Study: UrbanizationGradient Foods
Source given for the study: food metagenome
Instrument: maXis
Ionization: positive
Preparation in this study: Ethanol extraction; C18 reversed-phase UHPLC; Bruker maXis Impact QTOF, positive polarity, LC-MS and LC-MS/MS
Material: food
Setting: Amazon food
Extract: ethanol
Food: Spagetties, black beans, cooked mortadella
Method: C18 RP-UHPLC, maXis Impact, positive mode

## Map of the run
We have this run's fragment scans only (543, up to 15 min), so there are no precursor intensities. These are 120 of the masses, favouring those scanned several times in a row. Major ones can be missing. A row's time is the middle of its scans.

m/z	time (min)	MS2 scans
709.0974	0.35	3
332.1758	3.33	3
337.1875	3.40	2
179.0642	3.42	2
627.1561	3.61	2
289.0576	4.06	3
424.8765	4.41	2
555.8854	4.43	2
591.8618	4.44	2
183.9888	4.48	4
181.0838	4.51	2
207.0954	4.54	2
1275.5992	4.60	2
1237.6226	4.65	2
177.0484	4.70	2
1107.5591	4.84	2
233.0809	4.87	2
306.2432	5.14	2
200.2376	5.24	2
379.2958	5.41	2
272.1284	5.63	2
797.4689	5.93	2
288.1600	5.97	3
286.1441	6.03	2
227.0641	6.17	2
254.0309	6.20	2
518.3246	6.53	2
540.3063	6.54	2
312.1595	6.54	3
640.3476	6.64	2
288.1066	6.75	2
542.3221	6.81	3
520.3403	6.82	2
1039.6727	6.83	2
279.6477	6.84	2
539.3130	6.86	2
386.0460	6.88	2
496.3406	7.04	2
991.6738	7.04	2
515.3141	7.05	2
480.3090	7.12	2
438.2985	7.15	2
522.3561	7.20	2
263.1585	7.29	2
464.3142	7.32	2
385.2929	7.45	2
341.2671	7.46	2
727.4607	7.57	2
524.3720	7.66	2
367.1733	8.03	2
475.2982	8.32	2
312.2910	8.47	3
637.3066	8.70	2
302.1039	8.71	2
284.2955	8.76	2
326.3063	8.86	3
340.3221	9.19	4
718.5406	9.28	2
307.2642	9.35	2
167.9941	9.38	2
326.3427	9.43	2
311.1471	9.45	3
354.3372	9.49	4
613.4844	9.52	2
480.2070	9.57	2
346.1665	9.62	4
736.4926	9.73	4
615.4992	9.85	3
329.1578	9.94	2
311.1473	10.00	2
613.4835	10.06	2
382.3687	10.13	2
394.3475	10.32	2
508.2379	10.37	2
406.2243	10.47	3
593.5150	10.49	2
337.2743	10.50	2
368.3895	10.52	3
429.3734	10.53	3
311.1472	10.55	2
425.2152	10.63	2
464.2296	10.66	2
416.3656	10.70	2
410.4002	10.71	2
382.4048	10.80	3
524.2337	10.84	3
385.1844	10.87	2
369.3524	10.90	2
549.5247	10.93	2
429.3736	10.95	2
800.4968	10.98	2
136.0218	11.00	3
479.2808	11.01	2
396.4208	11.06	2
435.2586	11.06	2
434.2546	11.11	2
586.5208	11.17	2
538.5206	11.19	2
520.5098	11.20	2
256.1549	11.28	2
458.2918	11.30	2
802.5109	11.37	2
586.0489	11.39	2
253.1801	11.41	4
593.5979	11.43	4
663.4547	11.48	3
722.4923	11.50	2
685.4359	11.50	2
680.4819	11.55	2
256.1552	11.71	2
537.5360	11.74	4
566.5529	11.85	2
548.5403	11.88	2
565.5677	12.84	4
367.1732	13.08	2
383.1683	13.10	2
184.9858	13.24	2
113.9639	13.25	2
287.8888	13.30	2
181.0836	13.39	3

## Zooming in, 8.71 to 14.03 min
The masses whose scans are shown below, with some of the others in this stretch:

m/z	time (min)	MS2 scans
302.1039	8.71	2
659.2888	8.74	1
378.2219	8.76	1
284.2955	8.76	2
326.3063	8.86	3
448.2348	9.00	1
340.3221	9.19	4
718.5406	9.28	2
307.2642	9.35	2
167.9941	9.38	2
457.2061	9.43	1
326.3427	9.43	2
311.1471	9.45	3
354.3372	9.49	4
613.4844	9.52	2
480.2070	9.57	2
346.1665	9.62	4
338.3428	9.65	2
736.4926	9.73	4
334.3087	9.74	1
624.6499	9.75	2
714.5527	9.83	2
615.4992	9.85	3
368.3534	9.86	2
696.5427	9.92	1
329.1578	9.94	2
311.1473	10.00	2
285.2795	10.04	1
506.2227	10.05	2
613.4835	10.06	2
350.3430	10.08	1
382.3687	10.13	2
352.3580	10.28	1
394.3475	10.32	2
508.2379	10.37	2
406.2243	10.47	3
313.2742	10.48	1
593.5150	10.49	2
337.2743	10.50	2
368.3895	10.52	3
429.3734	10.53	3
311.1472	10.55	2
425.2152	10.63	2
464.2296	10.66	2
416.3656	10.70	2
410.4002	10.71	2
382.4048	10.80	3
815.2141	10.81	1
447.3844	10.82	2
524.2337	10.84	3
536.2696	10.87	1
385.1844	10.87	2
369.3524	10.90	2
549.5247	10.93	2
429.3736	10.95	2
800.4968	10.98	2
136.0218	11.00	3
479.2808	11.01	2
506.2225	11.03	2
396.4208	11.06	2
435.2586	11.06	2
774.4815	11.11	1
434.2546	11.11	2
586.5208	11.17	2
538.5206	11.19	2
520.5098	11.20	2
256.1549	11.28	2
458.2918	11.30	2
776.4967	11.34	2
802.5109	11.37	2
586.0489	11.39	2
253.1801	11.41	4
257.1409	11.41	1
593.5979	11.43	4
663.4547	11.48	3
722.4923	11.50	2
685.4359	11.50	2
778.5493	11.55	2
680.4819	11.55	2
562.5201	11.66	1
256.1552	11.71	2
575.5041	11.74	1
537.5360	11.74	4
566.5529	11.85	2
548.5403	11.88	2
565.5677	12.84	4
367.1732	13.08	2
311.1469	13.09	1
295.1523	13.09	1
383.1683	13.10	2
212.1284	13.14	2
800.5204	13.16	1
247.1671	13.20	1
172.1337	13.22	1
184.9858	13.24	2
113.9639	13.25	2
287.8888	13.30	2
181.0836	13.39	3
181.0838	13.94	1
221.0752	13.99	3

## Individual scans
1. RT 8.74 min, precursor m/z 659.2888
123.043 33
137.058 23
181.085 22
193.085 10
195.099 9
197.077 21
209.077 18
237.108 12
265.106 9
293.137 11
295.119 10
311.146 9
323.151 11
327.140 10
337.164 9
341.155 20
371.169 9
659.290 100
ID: Unknown.

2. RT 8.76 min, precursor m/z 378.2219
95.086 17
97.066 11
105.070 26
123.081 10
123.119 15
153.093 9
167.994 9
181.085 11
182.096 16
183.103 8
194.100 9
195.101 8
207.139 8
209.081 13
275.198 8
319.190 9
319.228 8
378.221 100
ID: Small ions: 105.070 C8H9+, 95.086 C7H11+.

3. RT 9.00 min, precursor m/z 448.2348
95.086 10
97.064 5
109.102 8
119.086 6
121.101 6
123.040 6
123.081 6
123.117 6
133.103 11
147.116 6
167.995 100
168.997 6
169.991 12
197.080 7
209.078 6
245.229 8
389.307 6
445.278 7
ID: Small ions: 123.117 C9H15+, 121.101 C9H13+, 119.086 C9H11+.

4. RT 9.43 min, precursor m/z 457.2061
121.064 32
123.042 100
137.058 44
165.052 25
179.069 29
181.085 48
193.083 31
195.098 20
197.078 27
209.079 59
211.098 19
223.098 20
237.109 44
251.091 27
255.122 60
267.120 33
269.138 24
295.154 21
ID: Precursor loses C6H10O5 to 295.154.

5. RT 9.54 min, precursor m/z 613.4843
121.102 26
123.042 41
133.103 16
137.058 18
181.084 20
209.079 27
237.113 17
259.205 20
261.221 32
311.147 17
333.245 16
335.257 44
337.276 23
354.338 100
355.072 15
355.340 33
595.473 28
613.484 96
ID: Composition C39H65O5+; not identified further. A better scan would help confirm this.

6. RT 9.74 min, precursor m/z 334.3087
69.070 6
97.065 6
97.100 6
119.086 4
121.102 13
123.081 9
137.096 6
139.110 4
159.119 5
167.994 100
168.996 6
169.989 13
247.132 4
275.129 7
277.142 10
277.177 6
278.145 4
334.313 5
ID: Small ions: 121.102 C9H13+, 69.070 C5H9+.

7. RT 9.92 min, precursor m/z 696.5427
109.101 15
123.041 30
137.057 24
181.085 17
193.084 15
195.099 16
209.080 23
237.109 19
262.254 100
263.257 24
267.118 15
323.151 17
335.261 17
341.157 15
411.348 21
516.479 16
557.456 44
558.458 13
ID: Best ion formula, uncertain: C40H74NO8+. A better scan would help confirm this.

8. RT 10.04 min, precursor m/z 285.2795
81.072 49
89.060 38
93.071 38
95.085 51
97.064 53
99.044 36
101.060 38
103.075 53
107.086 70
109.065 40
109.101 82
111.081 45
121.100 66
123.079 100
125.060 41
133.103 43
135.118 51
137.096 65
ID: Best ion formula, uncertain: C18H37O2+.

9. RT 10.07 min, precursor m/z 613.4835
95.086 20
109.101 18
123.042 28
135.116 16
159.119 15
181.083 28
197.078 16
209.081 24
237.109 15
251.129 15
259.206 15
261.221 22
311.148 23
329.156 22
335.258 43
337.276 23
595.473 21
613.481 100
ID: C39H65O5+; most likely C39H64O5 as [M+H]+. No structure assigned.

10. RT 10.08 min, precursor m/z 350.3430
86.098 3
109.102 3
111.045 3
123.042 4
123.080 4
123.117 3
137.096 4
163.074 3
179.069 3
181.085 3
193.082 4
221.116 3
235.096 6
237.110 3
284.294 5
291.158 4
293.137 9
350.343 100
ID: Small ions: 137.096 C9H13O+, 111.045 C6H7O2+.

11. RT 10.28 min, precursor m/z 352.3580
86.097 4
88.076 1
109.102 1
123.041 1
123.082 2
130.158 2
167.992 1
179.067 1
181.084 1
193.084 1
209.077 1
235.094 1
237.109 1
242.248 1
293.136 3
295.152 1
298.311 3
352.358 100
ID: Best ion formula, uncertain: C23H46NO+.

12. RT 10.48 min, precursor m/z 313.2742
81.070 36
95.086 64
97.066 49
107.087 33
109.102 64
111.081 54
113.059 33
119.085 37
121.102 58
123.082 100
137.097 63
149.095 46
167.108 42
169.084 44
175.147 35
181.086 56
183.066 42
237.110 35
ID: Composition C19H37O3+; not identified further. A better scan would help confirm this.

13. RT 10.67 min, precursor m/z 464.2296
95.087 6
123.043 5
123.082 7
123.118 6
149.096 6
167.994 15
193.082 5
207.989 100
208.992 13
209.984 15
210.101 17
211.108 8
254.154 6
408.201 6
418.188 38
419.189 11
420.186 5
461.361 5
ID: Precursor loses C2H6O to 418.188. Small ions: 149.096 C10H13O+, 123.118 C9H15+.

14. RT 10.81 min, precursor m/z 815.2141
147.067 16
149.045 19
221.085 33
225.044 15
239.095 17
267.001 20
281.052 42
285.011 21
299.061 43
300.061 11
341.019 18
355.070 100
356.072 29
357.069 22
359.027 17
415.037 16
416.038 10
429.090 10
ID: Small ions: 149.045 C5H9O5+, 147.067 C7H7N4+.

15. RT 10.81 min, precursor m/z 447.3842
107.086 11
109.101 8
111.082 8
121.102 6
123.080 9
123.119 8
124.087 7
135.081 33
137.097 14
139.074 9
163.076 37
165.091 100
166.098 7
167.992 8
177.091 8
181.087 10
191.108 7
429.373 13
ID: C29H51O3+; most likely C29H50O3 as [M+H]+. No structure assigned. Estimated probability 0.85. Class: Prenol lipids.
Peak assignments: m/z 107.086 C8H11+; m/z 109.101 C8H13+; m/z 121.102 C9H13+; m/z 135.081 C9H11O+; m/z 137.097 C9H13O+; m/z 163.076 C10H11O2+; m/z 165.091 C10H13O2+; m/z 177.091 C11H13O2+; m/z 181.087 C10H13O3+; m/z 191.108 C12H15O2+; m/z 429.373 C29H49O2+ loss of H2O
Possible structures for C29H50O3 [M+H]+ (probability): Tocopherylquinone, CC1=C(C)C(=O)C(CCC(C)(O)CCCC(C)CCCC(C)CCCC(C)C)=C(C)C1=O: 30%; Cc1c(O)c(C)c2c(c1CO)OC(C)(CCCC(C)CCCC(C)CCCC(C)C)CC2: 16%; CC1=C(C)C2(O)OC(C)(CCCC(C)CCCC(C)CCCC(C)C)CCC2=C(C)C1=O: 9%; CC1=C(C)C2=C(CCC(C)(CCCC(C)CCCC(C)CCCC(C)C)O2)C(C)(O)C1=O: 9%; CCCCCCCCCCCCCCCCC1(C)CCC2=C(C)C(=O)C(C)=C(C)C2(O)O1: 7%; not listed: 29%

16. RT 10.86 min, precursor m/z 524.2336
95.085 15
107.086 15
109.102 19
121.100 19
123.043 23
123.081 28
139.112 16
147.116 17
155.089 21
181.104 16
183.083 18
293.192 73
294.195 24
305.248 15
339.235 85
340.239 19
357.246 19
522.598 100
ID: Small ions: 139.112 C9H15O+, 109.102 C8H13+, 95.085 C7H11+.

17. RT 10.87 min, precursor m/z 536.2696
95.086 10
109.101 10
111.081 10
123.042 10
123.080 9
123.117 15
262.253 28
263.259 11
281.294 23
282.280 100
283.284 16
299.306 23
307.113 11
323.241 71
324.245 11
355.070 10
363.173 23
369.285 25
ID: Small ions: 123.117 C9H15+, 111.081 C7H11O+, 95.086 C7H11+.

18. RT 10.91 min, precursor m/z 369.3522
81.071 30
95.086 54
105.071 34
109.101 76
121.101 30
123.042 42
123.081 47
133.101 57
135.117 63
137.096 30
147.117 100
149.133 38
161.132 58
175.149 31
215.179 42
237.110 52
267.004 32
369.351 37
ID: Composition C27H45+; not identified further.

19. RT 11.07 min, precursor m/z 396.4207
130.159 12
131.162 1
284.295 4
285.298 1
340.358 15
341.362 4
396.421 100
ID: C26H54NO+; most likely C26H53NO as [M+H]+. No structure assigned. Estimated probability 0.97. Class: Fatty Acyls.
Peak assignments: m/z 130.159 C8H20N+; m/z 284.295 C18H38NO+ loss of C8H16; m/z 340.358 C22H46NO+ loss of C4H8; m/z 396.421 C26H54NO+ precursor
Possible structures for C26H53NO [M+H]+ (probability): N,N-dibutyloctadecanamide, CCCCCCCCCCCCCCCCCC(=O)N(CCCC)CCCC: 24%; N,N-bis(2-methylpropyl)octadecanamide, CCCCCCCCCCCCCCCCCC(=O)N(CC(C)C)CC(C)C: 21%; N,N-di(butan-2-yl)octadecanamide, CCCCCCCCCCCCCCCCCC(=O)N(C(C)CC)C(C)CC: 4%; not listed: 51%

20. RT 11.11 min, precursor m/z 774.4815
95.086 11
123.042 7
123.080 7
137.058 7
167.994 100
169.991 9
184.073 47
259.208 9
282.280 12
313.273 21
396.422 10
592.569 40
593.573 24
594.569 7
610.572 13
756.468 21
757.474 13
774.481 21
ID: Small ions: 95.086 C7H11+.

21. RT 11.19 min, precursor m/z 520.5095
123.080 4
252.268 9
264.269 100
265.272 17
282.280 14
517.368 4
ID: Cer 18:1;O2/16:0, C34H67NO3, [M+H-H2O]+; ceramide by its class-specific fragments. Double-bond positions are not determined.
Peak assignments: m/z 264.269 C18H34N+; m/z 282.280 C18H36NO+

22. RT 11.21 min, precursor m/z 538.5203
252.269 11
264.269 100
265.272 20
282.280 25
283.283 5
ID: Appears at about the same time as scan 21, and together they fit one molecule, C34H67NO3, as [M+H-H2O]+ there and [M+H]+ here. Fragments are those of a ceramide. Mass fits Cer 18:1;O2/16:0, C34H67NO3, as [M+H]+. Double-bond positions are not determined.
Peak assignments: m/z 252.269 C17H34N+; m/z 264.269 C18H34N+; m/z 282.280 C18H36NO+

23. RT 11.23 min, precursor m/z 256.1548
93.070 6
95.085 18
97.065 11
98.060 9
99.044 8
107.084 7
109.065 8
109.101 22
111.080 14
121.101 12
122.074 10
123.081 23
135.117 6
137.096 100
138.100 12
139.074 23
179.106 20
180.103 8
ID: Composition C13H22NO4+; not identified further. Estimated probability 0.97.
Peak assignments: m/z 93.070 C7H9+ loss of C6H13NO4; m/z 95.085 C7H11+ loss of C6H11NO4; m/z 97.065 C6H9O+ loss of C7H13NO3; m/z 98.060 C5H8NO+ loss of C8H14O3; m/z 99.044 C5H7O2+ loss of C8H15NO2; m/z 109.065 C7H9O+ loss of C6H13NO3; m/z 109.101 C8H13+ loss of C5H9NO4; m/z 111.080 C7H11O+ loss of C6H11NO3; m/z 121.101 C9H13+ loss of C4H9NO4; m/z 122.074 C8H10O+•; m/z 135.117 C10H15+ loss of C3H7NO4; m/z 137.096 C9H13O+ loss of C4H9NO3; m/z 179.106 C11H15O2+ loss of C2H7NO2; m/z 180.103 C10H14NO2+ loss of C3H8O2

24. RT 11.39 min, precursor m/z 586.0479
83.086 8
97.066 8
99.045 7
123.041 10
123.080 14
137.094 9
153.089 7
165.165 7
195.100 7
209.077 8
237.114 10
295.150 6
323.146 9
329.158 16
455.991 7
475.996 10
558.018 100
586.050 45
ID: Precursor loses C2H4 to 558.018. Small ions: 165.165 C12H21+, 99.045 C5H7O2+.

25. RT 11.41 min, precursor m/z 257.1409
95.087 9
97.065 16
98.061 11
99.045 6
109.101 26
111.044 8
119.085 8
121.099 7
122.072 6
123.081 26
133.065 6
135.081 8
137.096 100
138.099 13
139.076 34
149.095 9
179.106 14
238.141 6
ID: Small ions: 135.081 C9H11O+, 122.072 C6H8N3+, 109.101 C8H13+, 98.061 C5H8NO+, 97.065 C6H9O+.

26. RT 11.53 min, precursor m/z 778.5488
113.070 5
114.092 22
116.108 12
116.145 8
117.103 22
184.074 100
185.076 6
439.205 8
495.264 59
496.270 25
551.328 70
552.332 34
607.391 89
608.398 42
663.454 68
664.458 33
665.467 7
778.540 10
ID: Small ions: 117.103 C5H13N2O+, 116.108 C6H14NO+, 114.092 C6H12NO+.

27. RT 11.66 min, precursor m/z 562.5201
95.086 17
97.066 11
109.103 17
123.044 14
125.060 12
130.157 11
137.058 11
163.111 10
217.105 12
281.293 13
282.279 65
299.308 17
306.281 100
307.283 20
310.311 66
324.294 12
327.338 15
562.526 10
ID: Composition C36H68NO3+; not identified further. Estimated probability 0.90.
Peak assignments: m/z 95.086 C7H11+; m/z 97.066 C6H9O+; m/z 125.060 C7H9O2+; m/z 282.279 C18H36NO+; m/z 306.281 C20H36NO+; m/z 310.311 C20H40NO+; m/z 562.526 C36H68NO3+ precursor

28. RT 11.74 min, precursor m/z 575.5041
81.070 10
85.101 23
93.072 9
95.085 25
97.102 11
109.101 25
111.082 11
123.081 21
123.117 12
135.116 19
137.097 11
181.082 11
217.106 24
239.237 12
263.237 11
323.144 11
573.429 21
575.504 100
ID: Best ion formula, uncertain: C37H67O4+.

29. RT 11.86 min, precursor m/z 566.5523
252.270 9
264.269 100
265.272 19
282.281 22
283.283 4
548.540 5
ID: Cer 18:1;O2/18:0, C36H71NO3, [M+H]+; ceramide by its class-specific fragments. Double-bond positions are not determined.
Peak assignments: m/z 264.269 C18H34N+; m/z 282.281 C18H36NO+; m/z 548.540 C36H70NO2+ loss of H2O

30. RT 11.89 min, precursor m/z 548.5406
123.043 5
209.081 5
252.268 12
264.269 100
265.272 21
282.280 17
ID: Elutes with scan 29, and together they fit one molecule, C36H71NO3, as [M+H]+ there and [M+H-H2O]+ here. Cer 18:1;O2/18:0, C36H71NO3, [M+H-H2O]+; ceramide by its class-specific fragments.
Peak assignments: m/z 264.269 C18H34N+; m/z 282.280 C18H36NO+

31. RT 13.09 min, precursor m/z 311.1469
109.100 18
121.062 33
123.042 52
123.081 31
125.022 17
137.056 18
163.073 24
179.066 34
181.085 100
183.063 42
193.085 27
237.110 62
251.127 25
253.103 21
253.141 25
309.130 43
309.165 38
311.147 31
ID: Best ion formula, uncertain: C14H24NaO6+. This spectrum alone may not be enough to confirm it. Estimated probability 0.67.
Peak assignments: m/z 121.062 C6H10NaO+ loss of C8H14O5; m/z 125.022 C4H6NaO3+ loss of C10H18O3; m/z 163.073 C8H12NaO2+ loss of C6H12O4; m/z 181.085 C8H14NaO3+ loss of C6H10O3; m/z 183.063 C7H12NaO4+ loss of C7H12O2; m/z 193.085 C9H14NaO3+ loss of C5H10O3; m/z 237.110 C11H18NaO4+ loss of C3H6O2; m/z 251.127 C12H20NaO4+ loss of C2H4O2; m/z 311.147 C14H24NaO6+ precursor

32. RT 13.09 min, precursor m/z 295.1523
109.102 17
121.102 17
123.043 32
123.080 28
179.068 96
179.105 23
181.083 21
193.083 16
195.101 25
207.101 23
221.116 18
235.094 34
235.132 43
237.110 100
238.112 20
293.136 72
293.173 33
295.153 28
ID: Best ion formula, uncertain: C14H24NaO5+. A better scan would help confirm this. Estimated probability 0.78.
Peak assignments: m/z 109.102 C8H13+ loss of C6H11NaO5; m/z 121.102 C9H13+ loss of C5H11NaO5; m/z 179.068 C8H12NaO3+ loss of C6H12O2; m/z 179.105 C9H16NaO2+ loss of C5H8O3; m/z 181.083 C8H14NaO3+ loss of C6H10O2; m/z 193.083 C9H14NaO3+ loss of C5H10O2; m/z 195.101 C11H15O3+; m/z 221.116 C11H18NaO3+ loss of C3H6O2; m/z 235.094 C11H16NaO4+ loss of C3H8O; m/z 237.110 C11H18NaO4+ loss of C3H6O; m/z 295.153 C14H24NaO5+ precursor
Possible structures for C14H24O5 [M+Na]+ (probability): 1,2-bis[(4S)-2,2-dimethyl-1,3-dioxolan-4-yl]but-3-en-2-ol, C=CC(O)(CC1COC(C)(C)O1)C1COC(C)(C)O1: 12%; not listed: 88%

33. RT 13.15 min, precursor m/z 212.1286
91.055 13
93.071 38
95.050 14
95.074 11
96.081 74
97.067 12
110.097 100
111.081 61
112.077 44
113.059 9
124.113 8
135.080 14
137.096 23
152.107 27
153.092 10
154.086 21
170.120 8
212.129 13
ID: Composition C11H18NO3+; not identified further. Estimated probability 0.99.
Peak assignments: m/z 91.055 C7H7+ loss of C4H11NO3; m/z 93.071 C7H9+ loss of C4H9NO3; m/z 95.050 C6H7O+ loss of C5H11NO2; m/z 96.081 C6H10N+ loss of C5H8O3; m/z 110.097 C7H12N+ loss of C4H6O3; m/z 111.081 C7H11O+ loss of C4H7NO2; m/z 112.077 C6H10NO+ loss of C5H8O2; m/z 113.059 C6H9O2+ loss of C5H9NO; m/z 124.113 C8H14N+ loss of C3H4O3; m/z 137.096 C9H13O+ loss of C2H5NO2; m/z 152.107 C9H14NO+ loss of C2H4O2; m/z 153.092 C9H13O2+ loss of C2H5NO; m/z 154.086 C8H12NO2+ loss of C3H6O; m/z 212.129 C11H18NO3+ precursor

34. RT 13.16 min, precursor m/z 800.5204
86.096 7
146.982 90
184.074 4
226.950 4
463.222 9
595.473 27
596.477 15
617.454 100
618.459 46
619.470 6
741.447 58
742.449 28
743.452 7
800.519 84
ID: C44H76NNaO8P+; most likely C44H76NO8P as [M+Na]+. No structure assigned. Estimated probability 0.97. Class: Glycerophospholipids.
Peak assignments: m/z 86.096 C5H12N+; m/z 146.982 C2H5NaO4P+; m/z 463.222 C23H37NaO6P+; m/z 741.447 C41H67NaO8P+ loss of C3H9N; m/z 800.519 C44H76NNaO8P+ precursor

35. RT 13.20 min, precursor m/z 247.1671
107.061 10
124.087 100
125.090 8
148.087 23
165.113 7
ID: Best ion formula, uncertain: C12H19N6+. Estimated probability 0.74.
Peak assignments: m/z 107.061 C6H7N2+ loss of C6H12N4; m/z 124.087 C6H10N3+ loss of C6H9N3; m/z 148.087 C8H10N3+ loss of C4H9N3; m/z 165.113 C8H13N4+ loss of C4H6N2

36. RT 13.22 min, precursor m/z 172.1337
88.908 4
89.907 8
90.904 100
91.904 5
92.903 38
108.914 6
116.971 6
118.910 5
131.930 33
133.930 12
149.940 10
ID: Best ion formula, uncertain: C9H18NO2+. Some main peaks are unassigned, so the spectrum may be mixed.

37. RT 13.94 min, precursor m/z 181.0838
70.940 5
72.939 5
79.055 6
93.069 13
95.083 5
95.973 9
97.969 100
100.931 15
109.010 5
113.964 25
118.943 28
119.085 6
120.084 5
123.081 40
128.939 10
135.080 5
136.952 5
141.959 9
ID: Likely inorganic or metal-containing ion. Estimated probability 0.80.

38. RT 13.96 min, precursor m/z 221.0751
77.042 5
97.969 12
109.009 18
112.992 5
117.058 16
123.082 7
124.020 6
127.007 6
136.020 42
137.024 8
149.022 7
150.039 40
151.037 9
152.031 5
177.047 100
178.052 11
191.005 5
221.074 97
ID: Best ion formula, uncertain: C11H13N2OS+. A better scan would help confirm this.

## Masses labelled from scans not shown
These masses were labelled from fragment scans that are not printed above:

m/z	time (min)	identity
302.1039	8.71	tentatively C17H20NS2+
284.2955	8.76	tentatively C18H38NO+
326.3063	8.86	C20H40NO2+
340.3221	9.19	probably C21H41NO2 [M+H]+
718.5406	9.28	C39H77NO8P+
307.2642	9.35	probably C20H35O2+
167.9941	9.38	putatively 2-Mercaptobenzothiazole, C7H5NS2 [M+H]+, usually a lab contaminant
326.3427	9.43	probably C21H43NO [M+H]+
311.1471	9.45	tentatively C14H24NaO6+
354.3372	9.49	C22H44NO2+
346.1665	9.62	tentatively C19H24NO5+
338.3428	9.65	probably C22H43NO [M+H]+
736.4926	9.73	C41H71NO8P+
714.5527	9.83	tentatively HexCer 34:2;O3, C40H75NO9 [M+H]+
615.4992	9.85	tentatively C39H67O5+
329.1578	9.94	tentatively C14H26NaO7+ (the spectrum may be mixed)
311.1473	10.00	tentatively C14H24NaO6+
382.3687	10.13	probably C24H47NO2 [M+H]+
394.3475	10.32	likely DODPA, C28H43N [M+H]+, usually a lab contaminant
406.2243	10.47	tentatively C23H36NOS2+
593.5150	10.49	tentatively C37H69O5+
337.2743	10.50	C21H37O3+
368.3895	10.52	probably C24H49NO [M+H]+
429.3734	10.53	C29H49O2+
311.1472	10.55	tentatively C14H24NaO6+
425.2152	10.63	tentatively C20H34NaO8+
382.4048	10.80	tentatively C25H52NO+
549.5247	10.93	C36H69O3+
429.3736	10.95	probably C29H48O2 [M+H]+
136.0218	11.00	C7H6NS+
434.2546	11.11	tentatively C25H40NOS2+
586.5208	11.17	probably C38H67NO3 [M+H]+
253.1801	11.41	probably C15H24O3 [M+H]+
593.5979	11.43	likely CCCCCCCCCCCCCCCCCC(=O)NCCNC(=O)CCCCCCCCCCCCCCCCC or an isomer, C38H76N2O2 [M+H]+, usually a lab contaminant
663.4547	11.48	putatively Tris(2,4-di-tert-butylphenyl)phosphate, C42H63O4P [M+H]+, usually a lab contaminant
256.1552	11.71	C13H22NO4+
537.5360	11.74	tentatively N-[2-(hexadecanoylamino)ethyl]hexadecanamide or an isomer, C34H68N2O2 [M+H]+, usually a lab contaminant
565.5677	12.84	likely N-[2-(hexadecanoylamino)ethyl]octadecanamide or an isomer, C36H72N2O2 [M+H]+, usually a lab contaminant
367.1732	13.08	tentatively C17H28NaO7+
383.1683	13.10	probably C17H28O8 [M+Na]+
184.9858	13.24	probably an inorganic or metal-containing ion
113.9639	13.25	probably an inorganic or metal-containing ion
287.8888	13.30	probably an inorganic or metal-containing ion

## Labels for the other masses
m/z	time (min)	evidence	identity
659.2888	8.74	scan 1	unlabelled
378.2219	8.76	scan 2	unlabelled
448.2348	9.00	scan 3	unlabelled
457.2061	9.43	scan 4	unlabelled
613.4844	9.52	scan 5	probably C39H65O5+
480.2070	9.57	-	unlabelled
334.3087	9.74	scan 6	unlabelled
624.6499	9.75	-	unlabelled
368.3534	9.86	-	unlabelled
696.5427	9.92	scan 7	tentatively C40H74NO8+
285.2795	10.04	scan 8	tentatively C18H37O2+
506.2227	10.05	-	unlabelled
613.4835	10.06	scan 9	probably C39H64O5 [M+H]+
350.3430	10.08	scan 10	unlabelled
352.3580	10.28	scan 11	tentatively C23H46NO+
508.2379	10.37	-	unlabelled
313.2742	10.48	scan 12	probably C19H37O3+
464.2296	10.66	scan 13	unlabelled
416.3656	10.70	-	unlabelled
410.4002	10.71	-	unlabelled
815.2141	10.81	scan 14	unlabelled
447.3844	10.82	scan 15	probably C29H50O3 [M+H]+
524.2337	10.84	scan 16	unlabelled
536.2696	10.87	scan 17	unlabelled
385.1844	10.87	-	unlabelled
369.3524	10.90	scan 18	probably C27H45+
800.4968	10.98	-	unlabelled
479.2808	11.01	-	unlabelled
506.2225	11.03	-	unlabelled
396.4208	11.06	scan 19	probably C26H53NO [M+H]+
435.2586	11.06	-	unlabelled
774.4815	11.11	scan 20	unlabelled
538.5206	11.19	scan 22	Cer 18:1;O2/16:0, C34H67NO3 [M+H]+
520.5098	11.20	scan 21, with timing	probably [M+H-H2O]+ of the molecule that gives 538.5206 (Cer 18:1;O2/16:0)
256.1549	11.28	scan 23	C13H22NO4+
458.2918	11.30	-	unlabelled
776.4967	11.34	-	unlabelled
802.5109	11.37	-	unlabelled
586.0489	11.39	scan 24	unlabelled
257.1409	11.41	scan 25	unlabelled
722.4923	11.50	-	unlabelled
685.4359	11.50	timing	probably [M+Na]+ of the molecule that gives 663.4547 (putatively Tris(2,4-di-tert-butylphenyl)phosphate), usually a lab contaminant
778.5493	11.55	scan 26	unlabelled
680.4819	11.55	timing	probably [M+NH4]+ of the molecule that gives 663.4547 (putatively Tris(2,4-di-tert-butylphenyl)phosphate), usually a lab contaminant
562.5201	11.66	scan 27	C36H68NO3+
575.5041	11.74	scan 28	tentatively C37H67O4+
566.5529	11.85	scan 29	Cer 18:1;O2/18:0, C36H71NO3 [M+H]+
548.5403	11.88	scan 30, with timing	probably [M+H-H2O]+ of the molecule that gives 566.5529 (Cer 18:1;O2/18:0)
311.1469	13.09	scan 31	tentatively C14H24NaO6+
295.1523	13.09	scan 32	tentatively C14H24NaO5+
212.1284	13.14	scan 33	C11H18NO3+
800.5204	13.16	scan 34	probably C44H76NO8P [M+Na]+
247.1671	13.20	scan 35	tentatively C12H19N6+
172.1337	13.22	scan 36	tentatively C9H18NO2+ (the spectrum may be mixed)
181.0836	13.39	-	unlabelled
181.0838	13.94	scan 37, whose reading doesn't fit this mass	unlabelled
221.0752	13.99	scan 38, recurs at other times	tentatively C11H13N2OS+ (perhaps background, or a peak's tail)

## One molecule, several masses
- At 11.19 min, 2 masses probably come from one molecule, Cer 18:1;O2/16:0 (C34H67NO3): 538.5206 [M+H]+ and 520.5098 [M+H-H2O]+.
- At 11.48 min, 3 masses probably come from one molecule, putatively Tris(2,4-di-tert-butylphenyl)phosphate (C42H63O4P), usually a lab contaminant: 663.4547 [M+H]+, 685.4359 [M+Na]+ and 680.4819 [M+NH4]+.
- At 11.85 min, 2 masses probably come from one molecule, Cer 18:1;O2/18:0 (C36H71NO3): 566.5529 [M+H]+ and 548.5403 [M+H-H2O]+.